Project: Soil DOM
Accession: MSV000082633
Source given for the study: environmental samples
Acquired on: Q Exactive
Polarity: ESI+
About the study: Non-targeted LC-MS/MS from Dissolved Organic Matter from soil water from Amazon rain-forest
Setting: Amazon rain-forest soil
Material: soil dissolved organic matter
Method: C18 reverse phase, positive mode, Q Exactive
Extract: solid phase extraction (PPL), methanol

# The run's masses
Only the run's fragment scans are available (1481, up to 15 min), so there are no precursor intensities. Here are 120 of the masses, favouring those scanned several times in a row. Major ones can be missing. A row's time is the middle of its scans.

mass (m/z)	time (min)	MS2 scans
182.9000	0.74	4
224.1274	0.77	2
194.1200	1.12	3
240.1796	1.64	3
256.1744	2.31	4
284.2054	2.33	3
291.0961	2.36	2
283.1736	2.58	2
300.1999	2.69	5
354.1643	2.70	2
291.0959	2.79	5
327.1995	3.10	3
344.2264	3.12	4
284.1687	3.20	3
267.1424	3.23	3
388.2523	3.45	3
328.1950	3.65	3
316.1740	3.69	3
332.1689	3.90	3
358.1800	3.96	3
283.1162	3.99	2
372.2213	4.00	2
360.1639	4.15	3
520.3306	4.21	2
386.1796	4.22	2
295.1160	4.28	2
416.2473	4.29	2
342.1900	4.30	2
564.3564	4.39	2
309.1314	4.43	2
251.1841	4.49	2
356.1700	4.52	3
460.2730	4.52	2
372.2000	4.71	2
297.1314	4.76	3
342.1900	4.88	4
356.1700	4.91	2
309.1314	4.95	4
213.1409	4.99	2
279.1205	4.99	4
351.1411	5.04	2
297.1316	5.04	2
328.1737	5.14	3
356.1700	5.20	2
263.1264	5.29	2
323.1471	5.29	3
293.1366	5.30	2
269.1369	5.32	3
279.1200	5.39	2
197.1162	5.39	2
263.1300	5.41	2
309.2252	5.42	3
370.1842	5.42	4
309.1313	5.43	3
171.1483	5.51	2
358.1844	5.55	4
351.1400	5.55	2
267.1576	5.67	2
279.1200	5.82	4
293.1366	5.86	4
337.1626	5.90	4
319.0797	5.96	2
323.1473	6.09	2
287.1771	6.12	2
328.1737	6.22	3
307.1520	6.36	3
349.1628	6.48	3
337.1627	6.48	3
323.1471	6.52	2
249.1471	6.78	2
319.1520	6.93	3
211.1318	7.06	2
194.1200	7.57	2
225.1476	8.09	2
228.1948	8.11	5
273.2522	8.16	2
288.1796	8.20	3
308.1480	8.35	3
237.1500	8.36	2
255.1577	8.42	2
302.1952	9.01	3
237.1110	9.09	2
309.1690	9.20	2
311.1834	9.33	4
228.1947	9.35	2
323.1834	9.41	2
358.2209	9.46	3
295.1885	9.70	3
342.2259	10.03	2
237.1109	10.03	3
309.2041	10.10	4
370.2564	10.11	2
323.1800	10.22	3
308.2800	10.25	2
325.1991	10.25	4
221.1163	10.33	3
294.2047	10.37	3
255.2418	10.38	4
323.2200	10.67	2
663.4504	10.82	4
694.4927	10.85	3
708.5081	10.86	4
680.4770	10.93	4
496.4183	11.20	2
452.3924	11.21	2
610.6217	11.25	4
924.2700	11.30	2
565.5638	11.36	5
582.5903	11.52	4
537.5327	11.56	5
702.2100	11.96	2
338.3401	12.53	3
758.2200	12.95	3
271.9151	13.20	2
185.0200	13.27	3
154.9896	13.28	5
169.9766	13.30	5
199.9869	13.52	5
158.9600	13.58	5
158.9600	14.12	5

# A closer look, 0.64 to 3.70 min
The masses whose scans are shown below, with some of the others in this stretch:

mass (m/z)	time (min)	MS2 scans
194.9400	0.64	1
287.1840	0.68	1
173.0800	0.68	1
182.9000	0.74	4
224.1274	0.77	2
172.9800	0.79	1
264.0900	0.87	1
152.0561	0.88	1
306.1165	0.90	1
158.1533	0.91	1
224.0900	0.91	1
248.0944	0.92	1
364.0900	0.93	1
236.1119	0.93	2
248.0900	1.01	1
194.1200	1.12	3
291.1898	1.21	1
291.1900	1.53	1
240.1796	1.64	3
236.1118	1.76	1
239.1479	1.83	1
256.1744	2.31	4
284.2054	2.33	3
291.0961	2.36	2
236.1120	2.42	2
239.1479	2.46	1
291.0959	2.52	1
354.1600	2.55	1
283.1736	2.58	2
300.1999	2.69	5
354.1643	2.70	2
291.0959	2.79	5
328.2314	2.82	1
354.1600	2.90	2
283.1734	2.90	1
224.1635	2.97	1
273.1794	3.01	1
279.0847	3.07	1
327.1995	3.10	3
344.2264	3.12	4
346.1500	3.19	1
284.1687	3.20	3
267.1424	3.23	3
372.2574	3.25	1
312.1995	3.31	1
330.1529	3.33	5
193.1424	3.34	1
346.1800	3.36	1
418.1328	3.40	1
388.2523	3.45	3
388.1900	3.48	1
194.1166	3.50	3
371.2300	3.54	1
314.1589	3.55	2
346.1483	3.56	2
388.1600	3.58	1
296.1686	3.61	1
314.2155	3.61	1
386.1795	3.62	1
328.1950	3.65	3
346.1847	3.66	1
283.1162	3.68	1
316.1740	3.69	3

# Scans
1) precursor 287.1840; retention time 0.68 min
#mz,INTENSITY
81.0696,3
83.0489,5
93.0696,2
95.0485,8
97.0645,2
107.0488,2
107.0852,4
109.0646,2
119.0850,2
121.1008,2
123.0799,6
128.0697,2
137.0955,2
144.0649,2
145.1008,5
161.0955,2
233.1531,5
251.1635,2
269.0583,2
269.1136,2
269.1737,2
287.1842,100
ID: Best ion formula, uncertain: C15H27O5+.
Peaks:
m/z 81.0696 C6H9+
m/z 83.0489 C5H7O+
m/z 93.0696 C7H9+
m/z 95.0485 C6H7O+
m/z 97.0645 C6H9O+
m/z 107.0488 C7H7O+
m/z 107.0852 C8H11+
m/z 109.0646 C7H9O+
m/z 119.0850 C9H11+
m/z 121.1008 C9H13+
m/z 123.0799 C8H11O+
m/z 137.0955 C9H13O+
m/z 145.1008 C11H13+
m/z 233.1531 C15H21O2+ (loss of 3 H2O)
m/z 251.1635 C15H23O3+ (loss of 2 H2O)
m/z 269.1737 C15H25O4+ (loss of H2O)
m/z 287.1842 C15H27O5+ precursor

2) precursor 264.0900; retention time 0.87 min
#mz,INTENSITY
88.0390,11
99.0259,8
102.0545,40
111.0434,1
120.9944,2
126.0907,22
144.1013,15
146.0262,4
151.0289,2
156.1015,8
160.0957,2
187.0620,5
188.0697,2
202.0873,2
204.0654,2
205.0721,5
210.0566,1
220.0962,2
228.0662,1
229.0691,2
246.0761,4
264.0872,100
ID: By mass alone: 156.1015 C8H14NO2+, 144.1013 C7H14NO2+, 126.0907 C7H12NO+, 102.0545 C4H8NO2+, 88.0390 C3H6NO2+.

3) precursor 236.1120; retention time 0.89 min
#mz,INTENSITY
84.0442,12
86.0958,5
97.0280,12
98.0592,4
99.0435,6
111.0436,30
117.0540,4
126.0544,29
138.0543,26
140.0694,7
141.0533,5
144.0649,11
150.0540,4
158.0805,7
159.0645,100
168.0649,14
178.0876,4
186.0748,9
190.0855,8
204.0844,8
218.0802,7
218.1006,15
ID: Ion C9H18NO6+, likely [M+H]+ of C9H17NO6; structure open.
Peaks:
m/z 84.0442 C4H6NO+
m/z 86.0958 C5H12N+
m/z 97.0280 C5H5O2+
m/z 98.0592 C5H8NO+
m/z 99.0435 C5H7O2+
m/z 111.0436 C6H7O2+
m/z 117.0540 C5H9O3+
m/z 126.0544 C6H8NO2+
m/z 138.0543 C7H8NO2+
m/z 140.0694 C7H10NO2+
m/z 141.0533 C7H9O3+
m/z 144.0649 C6H10NO3+ (loss of C3H8O3)
m/z 150.0540 C8H8NO2+
m/z 158.0805 C7H12NO3+ (loss of C2H6O3)
m/z 159.0645 C7H11O4+ (loss of C2H7NO2)
m/z 168.0649 C8H10NO3+
m/z 186.0748 C8H12NO4+
m/z 218.1006 C9H16NO5+ (loss of H2O)

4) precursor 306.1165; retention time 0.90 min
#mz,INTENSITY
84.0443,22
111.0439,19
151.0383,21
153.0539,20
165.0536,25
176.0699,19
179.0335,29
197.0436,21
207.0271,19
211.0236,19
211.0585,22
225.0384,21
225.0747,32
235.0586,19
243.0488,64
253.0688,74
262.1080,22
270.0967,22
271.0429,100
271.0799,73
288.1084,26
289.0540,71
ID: Best ion formula, uncertain: C12H20NO8+.
Peaks:
m/z 84.0443 C4H6NO+
m/z 111.0439 C6H7O2+
m/z 151.0383 C8H7O3+
m/z 153.0539 C8H9O3+
m/z 165.0536 C9H9O3+
m/z 176.0699 C10H10NO2+
m/z 179.0335 C9H7O4+
m/z 197.0436 C9H9O5+
m/z 207.0271 C10H7O5+
m/z 211.0236 C9H7O6+
m/z 211.0585 C10H11O5+
m/z 225.0384 C10H9O6+
m/z 225.0747 C11H13O5+
m/z 235.0586 C12H11O5+
m/z 243.0488 C10H11O7+
m/z 253.0688 C12H13O6+ (loss of 2 H2O + NH3)
m/z 270.0967 C12H16NO6+ (loss of 2 H2O)
m/z 271.0799 C12H15O7+ (loss of H2O + NH3)

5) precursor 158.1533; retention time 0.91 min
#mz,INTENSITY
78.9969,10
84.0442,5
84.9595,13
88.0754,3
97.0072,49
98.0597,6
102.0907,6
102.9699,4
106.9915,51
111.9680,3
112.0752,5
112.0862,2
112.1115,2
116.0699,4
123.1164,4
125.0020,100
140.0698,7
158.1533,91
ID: Best ion formula, uncertain: C9H20NO+. Much of the strong signal is not assigned to this ion.

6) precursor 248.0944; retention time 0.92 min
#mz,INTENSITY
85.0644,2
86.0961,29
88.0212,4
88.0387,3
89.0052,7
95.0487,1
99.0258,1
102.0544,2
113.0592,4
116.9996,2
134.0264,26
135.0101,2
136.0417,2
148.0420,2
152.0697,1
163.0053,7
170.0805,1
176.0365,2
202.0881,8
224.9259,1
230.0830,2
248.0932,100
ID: Ion C10H18NO4S+, likely [M+H]+ of C10H17NO4S; structure open. Class: Carboxylic acids and derivatives.
Peaks:
m/z 85.0644 C5H9O+
m/z 86.0961 C5H12N+
m/z 88.0212 C3H6NS+
m/z 88.0387 C3H6NO2+
m/z 89.0052 C3H5OS+
m/z 95.0487 C6H7O+
m/z 99.0258 C5H7S+
m/z 102.0544 C4H8NO2+
m/z 113.0592 C6H9O2+
m/z 116.9996 C4H5O2S+
m/z 134.0264 C4H8NO2S+
m/z 135.0101 C4H7O3S+
m/z 136.0417 C4H10NO2S+
m/z 148.0420 C5H10NO2S+
m/z 152.0697 C8H10NO2+
m/z 163.0053 C5H7O4S+ (loss of C5H11N)
m/z 170.0805 C8H12NO3+ (loss of C2H6OS)
m/z 176.0365 C6H10NO3S+ (loss of C4H8O)
m/z 202.0881 C9H16NO2S+ (loss of CH2O2)
m/z 230.0830 C10H16NO3S+ (loss of H2O)
m/z 248.0932 C10H18NO4S+ precursor

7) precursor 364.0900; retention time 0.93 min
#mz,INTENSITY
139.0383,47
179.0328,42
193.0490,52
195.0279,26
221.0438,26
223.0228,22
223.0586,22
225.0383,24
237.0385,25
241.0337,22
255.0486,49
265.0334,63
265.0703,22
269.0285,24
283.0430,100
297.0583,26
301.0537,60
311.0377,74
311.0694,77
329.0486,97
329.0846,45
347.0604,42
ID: By mass alone: 139.0383 C7H7O3+.

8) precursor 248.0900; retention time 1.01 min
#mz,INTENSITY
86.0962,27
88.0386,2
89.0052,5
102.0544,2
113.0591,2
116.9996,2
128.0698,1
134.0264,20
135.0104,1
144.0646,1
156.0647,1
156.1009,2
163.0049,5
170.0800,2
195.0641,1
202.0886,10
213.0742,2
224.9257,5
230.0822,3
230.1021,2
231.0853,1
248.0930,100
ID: By mass alone: 156.1009 C8H14NO2+, 156.0647 C7H10NO3+, 144.0646 C6H10NO3+, 113.0591 C6H9O2+, 102.0544 C4H8NO2+, 88.0386 C3H6NO2+, 86.0962 C5H12N+. Often a marker: 86.0962 (leucine or isoleucine immonium); isomers are possible.

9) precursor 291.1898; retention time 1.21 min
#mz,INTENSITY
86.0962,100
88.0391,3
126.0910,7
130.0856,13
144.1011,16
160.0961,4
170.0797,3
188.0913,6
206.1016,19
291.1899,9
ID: Ranked ion formulas (unconfirmed): C13H27N2O5+, score 0.84. Top candidate: [M+H]+ of C13H26N2O5. Assuming C13H27N2O5+: fragments: 206.1016 C8H16NO5+, 188.0913 C8H14NO4+, 144.1011 C7H14NO2+, 130.0856 C6H12NO2+, 126.0910 C7H12NO+, 86.0962 C5H12N+.

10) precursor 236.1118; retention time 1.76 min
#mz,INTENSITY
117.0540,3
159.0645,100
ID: [M+NH4]+ of C9H14O6: triacetin, CC(=O)OCC(COC(C)=O)OC(C)=O.
Peaks:
m/z 159.0645 C7H11O4+ (loss of C2H7NO2)
Chance of each structure for C9H14O6 [M+NH4]+:
triacetin, CC(=O)OCC(COC(C)=O)OC(C)=O: 0.91
something else: 0.09

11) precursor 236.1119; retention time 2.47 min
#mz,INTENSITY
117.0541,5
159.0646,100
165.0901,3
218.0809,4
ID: [M+NH4]+ of C9H14O6: triacetin, CC(=O)OCC(COC(C)=O)OC(C)=O.
Peaks:
m/z 117.0541 C5H9O3+
m/z 159.0646 C7H11O4+ (loss of C2H7NO2)
Chance of each structure for C9H14O6 [M+NH4]+:
triacetin, CC(=O)OCC(COC(C)=O)OC(C)=O: 0.90
something else: 0.10

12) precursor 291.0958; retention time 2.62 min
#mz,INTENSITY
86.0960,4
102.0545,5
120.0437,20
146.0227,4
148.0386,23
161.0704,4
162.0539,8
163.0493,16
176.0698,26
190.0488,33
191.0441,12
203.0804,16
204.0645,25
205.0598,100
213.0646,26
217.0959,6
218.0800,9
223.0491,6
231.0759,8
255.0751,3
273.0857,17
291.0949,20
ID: Composition C14H15N2O5+; not identified further.
Peaks:
m/z 102.0545 C4H8NO2+
m/z 120.0437 C7H6NO+
m/z 148.0386 C8H6NO2+
m/z 161.0704 C9H9N2O+
m/z 162.0539 C9H8NO2+
m/z 163.0493 C8H7N2O2+
m/z 176.0698 C10H10NO2+
m/z 190.0488 C10H8NO3+
m/z 191.0441 C9H7N2O3+
m/z 203.0804 C11H11N2O2+ (loss of C3H4O3)
m/z 204.0645 C11H10NO3+ (loss of C3H5NO2)
m/z 205.0598 C10H9N2O3+ (loss of C4H6O2)
m/z 213.0646 C12H9N2O2+ (loss of C2H6O3)
m/z 217.0959 C12H13N2O2+ (loss of C2H2O3)
m/z 218.0800 C12H12NO3+ (loss of C2H3NO2)
m/z 223.0491 C13H7N2O2+
m/z 231.0759 C12H11N2O3+ (loss of C2H4O2)
m/z 273.0857 C14H13N2O4+ (loss of H2O)
m/z 291.0949 C14H15N2O5+ precursor

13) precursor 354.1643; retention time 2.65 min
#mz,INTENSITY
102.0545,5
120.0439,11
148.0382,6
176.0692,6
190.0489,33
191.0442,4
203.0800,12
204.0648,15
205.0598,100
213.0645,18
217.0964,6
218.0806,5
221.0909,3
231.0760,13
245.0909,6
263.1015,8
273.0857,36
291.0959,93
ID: Composition C16H24N3O6+; not identified further.
Peaks:
m/z 102.0545 C4H8NO2+
m/z 120.0439 C7H6NO+
m/z 148.0382 C8H6NO2+
m/z 176.0692 C10H10NO2+
m/z 190.0489 C10H8NO3+
m/z 191.0442 C9H7N2O3+
m/z 203.0800 C11H11N2O2+
m/z 204.0648 C11H10NO3+
m/z 205.0598 C10H9N2O3+
m/z 217.0964 C12H13N2O2+
m/z 218.0806 C12H12NO3+
m/z 245.0909 C13H13N2O3+
m/z 263.1015 C13H15N2O4+ (loss of C3H9NO2)
m/z 273.0857 C14H13N2O4+
m/z 291.0959 C14H15N2O5+

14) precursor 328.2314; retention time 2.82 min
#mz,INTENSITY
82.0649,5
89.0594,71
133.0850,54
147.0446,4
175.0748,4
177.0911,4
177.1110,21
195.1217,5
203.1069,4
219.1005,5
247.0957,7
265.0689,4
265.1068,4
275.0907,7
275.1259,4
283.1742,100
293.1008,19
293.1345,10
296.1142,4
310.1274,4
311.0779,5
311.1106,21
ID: Ion C14H34NO7+, likely [M+NH4]+ of C14H30O7; structure open. Class: Organooxygen compounds.
Peaks:
m/z 89.0594 C4H9O2+
m/z 133.0850 C6H13O3+
m/z 177.1110 C8H17O4+
m/z 195.1217 C8H19O5+
m/z 283.1742 C12H27O7+ (loss of C2H7N)

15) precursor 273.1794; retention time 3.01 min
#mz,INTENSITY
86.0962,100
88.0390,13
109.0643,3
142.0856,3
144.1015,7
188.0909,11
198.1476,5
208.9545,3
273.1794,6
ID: Ranked ion formulas (unconfirmed): C13H25N2O4+, score 0.86. Top candidate: [M+H]+ of C13H24N2O4. Assuming C13H25N2O4+: fragments: 198.1476 C11H20NO2+, 188.0909 C8H14NO4+, 144.1015 C7H14NO2+, 88.0390 C3H6NO2+, 86.0962 C5H12N+.

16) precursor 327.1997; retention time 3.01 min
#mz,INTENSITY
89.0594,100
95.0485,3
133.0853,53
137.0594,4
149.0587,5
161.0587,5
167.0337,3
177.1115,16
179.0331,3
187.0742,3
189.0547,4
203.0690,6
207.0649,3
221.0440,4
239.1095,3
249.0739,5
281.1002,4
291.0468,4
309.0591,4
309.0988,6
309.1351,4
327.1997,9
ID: [M+H]+ of C14H30O8: heptaethylene glycol, OCCOCCOCCOCCOCCOCCOCCO. Class: Organooxygen compounds.
Peaks:
m/z 89.0594 C4H9O2+ (piece *CCOCCO)
m/z 133.0853 C6H13O3+ (piece *CCOCCOCCO)
m/z 149.0587 C9H9O2+
m/z 161.0587 C10H9O2+
m/z 177.1115 C8H17O4+ (piece *CCOCCOCCOCCO)
m/z 327.1997 C14H31O8+ precursor
Chance of each structure for C14H30O8 [M+H]+:
heptaethylene glycol, OCCOCCOCCOCCOCCOCCOCCO: 0.94
something else: 0.06

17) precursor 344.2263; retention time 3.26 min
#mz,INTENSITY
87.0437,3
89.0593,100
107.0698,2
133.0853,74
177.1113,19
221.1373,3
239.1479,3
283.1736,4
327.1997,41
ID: This mass peaks at the same time as that of scan 16, and together they fit one molecule, C14H30O8, as [M+H]+ there and [M+NH4]+ here. [M+NH4]+ of C14H30O8: heptaethylene glycol, OCCOCCOCCOCCOCCOCCOCCO. Class: Organooxygen compounds.
Peaks:
m/z 89.0593 C4H9O2+ (piece *CCOCCO)
m/z 133.0853 C6H13O3+ (piece *CCOCCOCCO)
m/z 177.1113 C8H17O4+ (piece *CCOCCOCCOCCO)
m/z 327.1997 C14H31O8+ (loss of NH3)
Chance of each structure for C14H30O8 [M+NH4]+:
heptaethylene glycol, OCCOCCOCCOCCOCCOCCOCCO: 0.96
something else: 0.04

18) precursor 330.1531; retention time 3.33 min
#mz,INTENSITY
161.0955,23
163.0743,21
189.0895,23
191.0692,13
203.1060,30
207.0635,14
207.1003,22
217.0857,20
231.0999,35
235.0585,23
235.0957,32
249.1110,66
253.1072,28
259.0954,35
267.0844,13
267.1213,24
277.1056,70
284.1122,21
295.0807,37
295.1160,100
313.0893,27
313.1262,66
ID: Composition C15H24NO7+; not identified further.
Peaks:
m/z 161.0955 C11H13O+
m/z 163.0743 C10H11O2+
m/z 189.0895 C12H13O2+
m/z 203.1060 C13H15O2+
m/z 207.1003 C12H15O3+
m/z 217.0857 C13H13O3+
m/z 231.0999 C14H15O3+
m/z 235.0585 C12H11O5+
m/z 235.0957 C13H15O4+
m/z 249.1110 C14H17O4+
m/z 259.0954 C15H15O4+
m/z 267.0844 C13H15O6+
m/z 267.1213 C14H19O5+ (loss of CH5NO2)
m/z 277.1056 C15H17O5+ (loss of 2 H2O + NH3)
m/z 284.1122 C13H18NO6+ (loss of C2H6O)
m/z 295.1160 C15H19O6+ (loss of H2O + NH3)
m/z 313.1262 C15H21O7+ (loss of NH3)

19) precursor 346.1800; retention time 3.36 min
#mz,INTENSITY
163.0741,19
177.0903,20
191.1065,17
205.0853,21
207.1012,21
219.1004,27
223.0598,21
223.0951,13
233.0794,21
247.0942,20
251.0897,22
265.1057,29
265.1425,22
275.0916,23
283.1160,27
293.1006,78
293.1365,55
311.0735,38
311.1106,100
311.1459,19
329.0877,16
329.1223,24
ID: No confident match or formula.

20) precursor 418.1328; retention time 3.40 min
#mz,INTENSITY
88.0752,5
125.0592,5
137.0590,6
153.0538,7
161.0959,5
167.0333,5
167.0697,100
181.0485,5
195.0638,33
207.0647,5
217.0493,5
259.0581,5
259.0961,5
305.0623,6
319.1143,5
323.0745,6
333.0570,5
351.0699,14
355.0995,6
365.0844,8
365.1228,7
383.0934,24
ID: Ranked ion formulas (unconfirmed): C17H24NO11+, score 0.85. Assuming C17H24NO11+: fragment formulas: 365.0844 C17H17O9+, 355.0995 C16H19O9+, 351.0699 C16H15O9+, 323.0745 C15H15O8+, 259.0961 C15H15O4+, 259.0581 C14H11O5+, 217.0493 C12H9O4+, 207.0647 C11H11O4+, 195.0638 C10H11O4+, 181.0485 C9H9O4+, 167.0697 C9H11O3+, 167.0333 C8H7O4+, 161.0959 C11H13O+, 153.0538 C8H9O3+, 137.0590 C8H9O2+, 125.0592 C7H9O2+.

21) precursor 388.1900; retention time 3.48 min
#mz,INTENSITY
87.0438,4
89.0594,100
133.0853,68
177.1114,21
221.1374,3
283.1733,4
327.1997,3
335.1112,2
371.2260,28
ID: By mass alone: 133.0853 C6H13O3+, 89.0594 C4H9O2+. Often a marker: 133.0853 (polyethylene glycol unit), 89.0594 (polyethylene glycol unit); isomers are possible.

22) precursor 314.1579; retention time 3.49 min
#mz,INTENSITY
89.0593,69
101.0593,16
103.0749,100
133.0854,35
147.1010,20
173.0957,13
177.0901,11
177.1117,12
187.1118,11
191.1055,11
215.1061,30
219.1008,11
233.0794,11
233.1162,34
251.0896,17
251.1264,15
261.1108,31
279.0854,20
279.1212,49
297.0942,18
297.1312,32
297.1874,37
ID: Ion C15H24NO6+, likely [M+NH4]+ of C15H20O6; structure open.
Peaks:
m/z 89.0593 C4H9O2+
m/z 101.0593 C5H9O2+
m/z 103.0749 C5H11O2+
m/z 133.0854 C6H13O3+
m/z 147.1010 C7H15O3+
m/z 173.0957 C12H13O+
m/z 177.0901 C11H13O2+
m/z 177.1117 C8H17O4+
m/z 187.1118 C13H15O+
m/z 191.1055 C12H15O2+
m/z 215.1061 C14H15O2+
m/z 219.1008 C13H15O3+
m/z 233.0794 C13H13O4+
m/z 233.1162 C14H17O3+
m/z 251.0896 C13H15O5+
m/z 251.1264 C14H19O4+ (loss of CH5NO2)
m/z 261.1108 C15H17O4+ (loss of 2 H2O + NH3)
m/z 279.1212 C15H19O5+ (loss of H2O + NH3)
m/z 297.1312 C15H21O6+ (loss of NH3)

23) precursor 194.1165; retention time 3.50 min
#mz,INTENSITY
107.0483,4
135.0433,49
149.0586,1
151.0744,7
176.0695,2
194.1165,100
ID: Composition C11H16NO2+; not identified further.
Peaks:
m/z 107.0483 C7H7O+ (loss of C4H9NO)
m/z 135.0433 C8H7O2+ (loss of C3H9N)
m/z 151.0744 C9H11O2+ (loss of C2H5N)
m/z 194.1165 C11H16NO2+ precursor

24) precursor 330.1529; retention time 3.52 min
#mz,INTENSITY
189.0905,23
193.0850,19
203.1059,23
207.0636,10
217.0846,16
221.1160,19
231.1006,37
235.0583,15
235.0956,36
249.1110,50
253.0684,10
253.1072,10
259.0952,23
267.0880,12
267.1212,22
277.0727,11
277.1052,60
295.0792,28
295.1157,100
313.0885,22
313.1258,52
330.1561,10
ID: Ion C15H24NO7+, likely [M+NH4]+ of C15H20O7; structure open.
Peaks:
m/z 189.0905 C12H13O2+
m/z 193.0850 C11H13O3+
m/z 203.1059 C13H15O2+
m/z 217.0846 C13H13O3+
m/z 221.1160 C13H17O3+
m/z 231.1006 C14H15O3+
m/z 235.0583 C12H11O5+
m/z 235.0956 C13H15O4+
m/z 249.1110 C14H17O4+
m/z 259.0952 C15H15O4+
m/z 267.1212 C14H19O5+ (loss of CH5NO2)
m/z 277.1052 C15H17O5+ (loss of 2 H2O + NH3)
m/z 295.1157 C15H19O6+ (loss of H2O + NH3)
m/z 313.1258 C15H21O7+ (loss of NH3)
m/z 330.1561 C15H24NO7+ precursor

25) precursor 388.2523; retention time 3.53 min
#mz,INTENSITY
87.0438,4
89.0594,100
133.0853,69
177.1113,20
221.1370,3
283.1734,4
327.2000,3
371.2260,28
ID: [M+NH4]+ of C16H34O9: Octaethylene glycol, OCCOCCOCCOCCOCCOCCOCCOCCO. Class: Organooxygen compounds.
Peaks:
m/z 87.0438 C4H7O2+
m/z 89.0594 C4H9O2+ (piece *CCOCCO)
m/z 133.0853 C6H13O3+ (piece *CCOCCOCCO)
m/z 177.1113 C8H17O4+ (piece *CCOCCOCCOCCO)
m/z 283.1734 C12H27O7+ (piece *OCCOCCOCCOCCOCCOCCO)
m/z 371.2260 C16H35O9+ (loss of NH3)
Chance of each structure for C16H34O9 [M+NH4]+:
Octaethylene glycol, OCCOCCOCCOCCOCCOCCOCCOCCO: 0.91
something else: 0.09

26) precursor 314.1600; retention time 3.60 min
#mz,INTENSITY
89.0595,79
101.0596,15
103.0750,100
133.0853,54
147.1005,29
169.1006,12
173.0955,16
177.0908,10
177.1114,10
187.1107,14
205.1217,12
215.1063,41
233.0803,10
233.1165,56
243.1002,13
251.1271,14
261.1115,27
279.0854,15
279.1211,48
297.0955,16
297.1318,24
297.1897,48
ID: Ion C15H24NO6+, likely [M+NH4]+ of C15H20O6; structure open.
Peaks:
m/z 89.0595 C4H9O2+
m/z 101.0596 C5H9O2+
m/z 103.0750 C5H11O2+
m/z 133.0853 C6H13O3+
m/z 147.1005 C7H15O3+
m/z 169.1006 C13H13+
m/z 173.0955 C12H13O+
m/z 177.0908 C11H13O2+
m/z 177.1114 C8H17O4+
m/z 187.1107 C13H15O+
m/z 205.1217 C13H17O2+
m/z 215.1063 C14H15O2+
m/z 233.0803 C13H13O4+
m/z 233.1165 C14H17O3+
m/z 243.1002 C15H15O3+
m/z 251.1271 C14H19O4+ (loss of CH5NO2)
m/z 261.1115 C15H17O4+ (loss of 2 H2O + NH3)
m/z 279.1211 C15H19O5+ (loss of H2O + NH3)
m/z 297.1318 C15H21O6+ (loss of NH3)

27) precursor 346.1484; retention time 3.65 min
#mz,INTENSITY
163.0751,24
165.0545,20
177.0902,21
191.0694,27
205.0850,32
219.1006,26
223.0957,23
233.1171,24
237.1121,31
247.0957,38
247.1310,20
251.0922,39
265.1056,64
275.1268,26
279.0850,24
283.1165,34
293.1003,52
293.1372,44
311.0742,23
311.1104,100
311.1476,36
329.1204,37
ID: Ion C15H24NO8+, likely [M+NH4]+ of C15H20O8; structure open.
Peaks:
m/z 163.0751 C10H11O2+
m/z 165.0545 C9H9O3+
m/z 177.0902 C11H13O2+
m/z 205.0850 C12H13O3+
m/z 219.1006 C13H15O3+
m/z 223.0957 C12H15O4+
m/z 233.1171 C14H17O3+
m/z 237.1121 C13H17O4+
m/z 247.0957 C14H15O4+
m/z 265.1056 C14H17O5+
m/z 279.0850 C14H15O6+
m/z 283.1165 C14H19O6+ (loss of CH5NO2)
m/z 293.1003 C15H17O6+ (loss of 2 H2O + NH3)
m/z 311.1104 C15H19O7+ (loss of H2O + NH3)
m/z 329.1204 C15H21O8+ (loss of NH3)

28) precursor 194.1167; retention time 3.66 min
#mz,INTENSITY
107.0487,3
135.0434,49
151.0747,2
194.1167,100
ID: Composition C11H16NO2+; not identified further.
Peaks:
m/z 107.0487 C7H7O+ (loss of C4H9NO)
m/z 135.0434 C8H7O2+ (loss of C3H9N)
m/z 151.0747 C9H11O2+ (loss of C2H5N)
m/z 194.1167 C11H16NO2+ precursor

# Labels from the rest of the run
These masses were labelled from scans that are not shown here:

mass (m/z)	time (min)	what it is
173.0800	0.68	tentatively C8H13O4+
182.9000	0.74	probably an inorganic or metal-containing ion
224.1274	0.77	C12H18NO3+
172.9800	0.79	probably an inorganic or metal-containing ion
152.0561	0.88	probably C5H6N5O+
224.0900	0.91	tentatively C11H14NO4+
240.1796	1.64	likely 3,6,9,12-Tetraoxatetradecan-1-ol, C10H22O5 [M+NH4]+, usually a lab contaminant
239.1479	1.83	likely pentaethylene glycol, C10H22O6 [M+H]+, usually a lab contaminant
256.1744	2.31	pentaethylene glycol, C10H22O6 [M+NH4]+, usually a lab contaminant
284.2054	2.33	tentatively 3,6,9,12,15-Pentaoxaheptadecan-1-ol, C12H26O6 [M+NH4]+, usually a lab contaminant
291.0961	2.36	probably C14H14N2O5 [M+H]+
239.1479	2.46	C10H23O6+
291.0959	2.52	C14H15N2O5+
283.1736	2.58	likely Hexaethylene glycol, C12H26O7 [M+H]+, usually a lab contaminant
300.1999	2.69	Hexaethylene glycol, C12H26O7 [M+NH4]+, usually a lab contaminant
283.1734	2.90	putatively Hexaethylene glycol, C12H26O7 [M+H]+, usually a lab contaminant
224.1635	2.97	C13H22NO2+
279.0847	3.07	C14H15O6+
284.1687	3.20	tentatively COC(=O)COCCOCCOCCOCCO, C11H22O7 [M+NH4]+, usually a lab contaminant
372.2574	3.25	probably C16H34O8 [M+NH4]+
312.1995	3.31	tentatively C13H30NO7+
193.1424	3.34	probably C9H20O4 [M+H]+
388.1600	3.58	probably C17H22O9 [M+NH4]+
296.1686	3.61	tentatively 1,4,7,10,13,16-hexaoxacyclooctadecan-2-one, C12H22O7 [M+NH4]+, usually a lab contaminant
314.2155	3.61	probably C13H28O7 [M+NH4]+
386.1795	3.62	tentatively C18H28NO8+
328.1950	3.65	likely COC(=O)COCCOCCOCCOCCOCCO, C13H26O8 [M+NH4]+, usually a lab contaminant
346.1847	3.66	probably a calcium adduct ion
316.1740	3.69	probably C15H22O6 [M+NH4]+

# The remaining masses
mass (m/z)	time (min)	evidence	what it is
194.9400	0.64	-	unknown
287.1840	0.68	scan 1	tentatively C15H27O5+
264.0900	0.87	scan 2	unknown
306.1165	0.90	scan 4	tentatively C12H20NO8+
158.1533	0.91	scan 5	tentatively C9H20NO+ (the spectrum may be mixed)
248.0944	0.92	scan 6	probably C10H17NO4S [M+H]+
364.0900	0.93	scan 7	unknown
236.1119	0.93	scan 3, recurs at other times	probably C9H17NO6 [M+H]+ (perhaps background, or a peak's tail)
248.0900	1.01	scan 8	unknown
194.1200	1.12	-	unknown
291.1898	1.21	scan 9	unknown
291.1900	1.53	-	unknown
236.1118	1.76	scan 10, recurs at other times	triacetin, C9H14O6 [M+NH4]+ (perhaps background, or a peak's tail)
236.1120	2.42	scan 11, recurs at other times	triacetin, C9H14O6 [M+NH4]+ (perhaps background, or a peak's tail)
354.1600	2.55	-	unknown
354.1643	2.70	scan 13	C16H24N3O6+
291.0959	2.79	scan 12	C14H15N2O5+
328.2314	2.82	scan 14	probably C14H30O7 [M+NH4]+
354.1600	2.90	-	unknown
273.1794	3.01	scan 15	unknown
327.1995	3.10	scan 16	heptaethylene glycol, C14H30O8 [M+H]+, usually a lab contaminant
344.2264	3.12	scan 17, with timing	probably [M+NH4]+ of the molecule that gives 327.1995 (heptaethylene glycol), usually a lab contaminant
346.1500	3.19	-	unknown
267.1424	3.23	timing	probably [M+H]+ of the molecule that gives 284.1687 (tentatively COC(=O)COCCOCCOCCOCCO), usually a lab contaminant
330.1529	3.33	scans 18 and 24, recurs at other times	probably C15H20O7 [M+NH4]+ (perhaps background, or a peak's tail)
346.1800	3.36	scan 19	unknown
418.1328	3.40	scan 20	unknown
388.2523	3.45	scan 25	Octaethylene glycol, C16H34O9 [M+NH4]+, usually a lab contaminant
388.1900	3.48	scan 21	unknown
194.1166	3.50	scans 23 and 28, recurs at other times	C11H16NO2+ (perhaps background, or a peak's tail)
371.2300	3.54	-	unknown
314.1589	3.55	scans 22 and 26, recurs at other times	probably C15H20O6 [M+NH4]+ (perhaps background, or a peak's tail)
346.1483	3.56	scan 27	probably C15H20O8 [M+NH4]+
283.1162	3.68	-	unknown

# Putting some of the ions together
- At 3.10 min, 2 masses probably come from one molecule, heptaethylene glycol (C14H30O8), usually a lab contaminant: 327.1995 [M+H]+ and 344.2264 [M+NH4]+.
- At 3.20 min, 2 masses probably come from one molecule, tentatively COC(=O)COCCOCCOCCOCCO (C11H22O7), usually a lab contaminant: 284.1687 [M+NH4]+ and 267.1424 [M+H]+.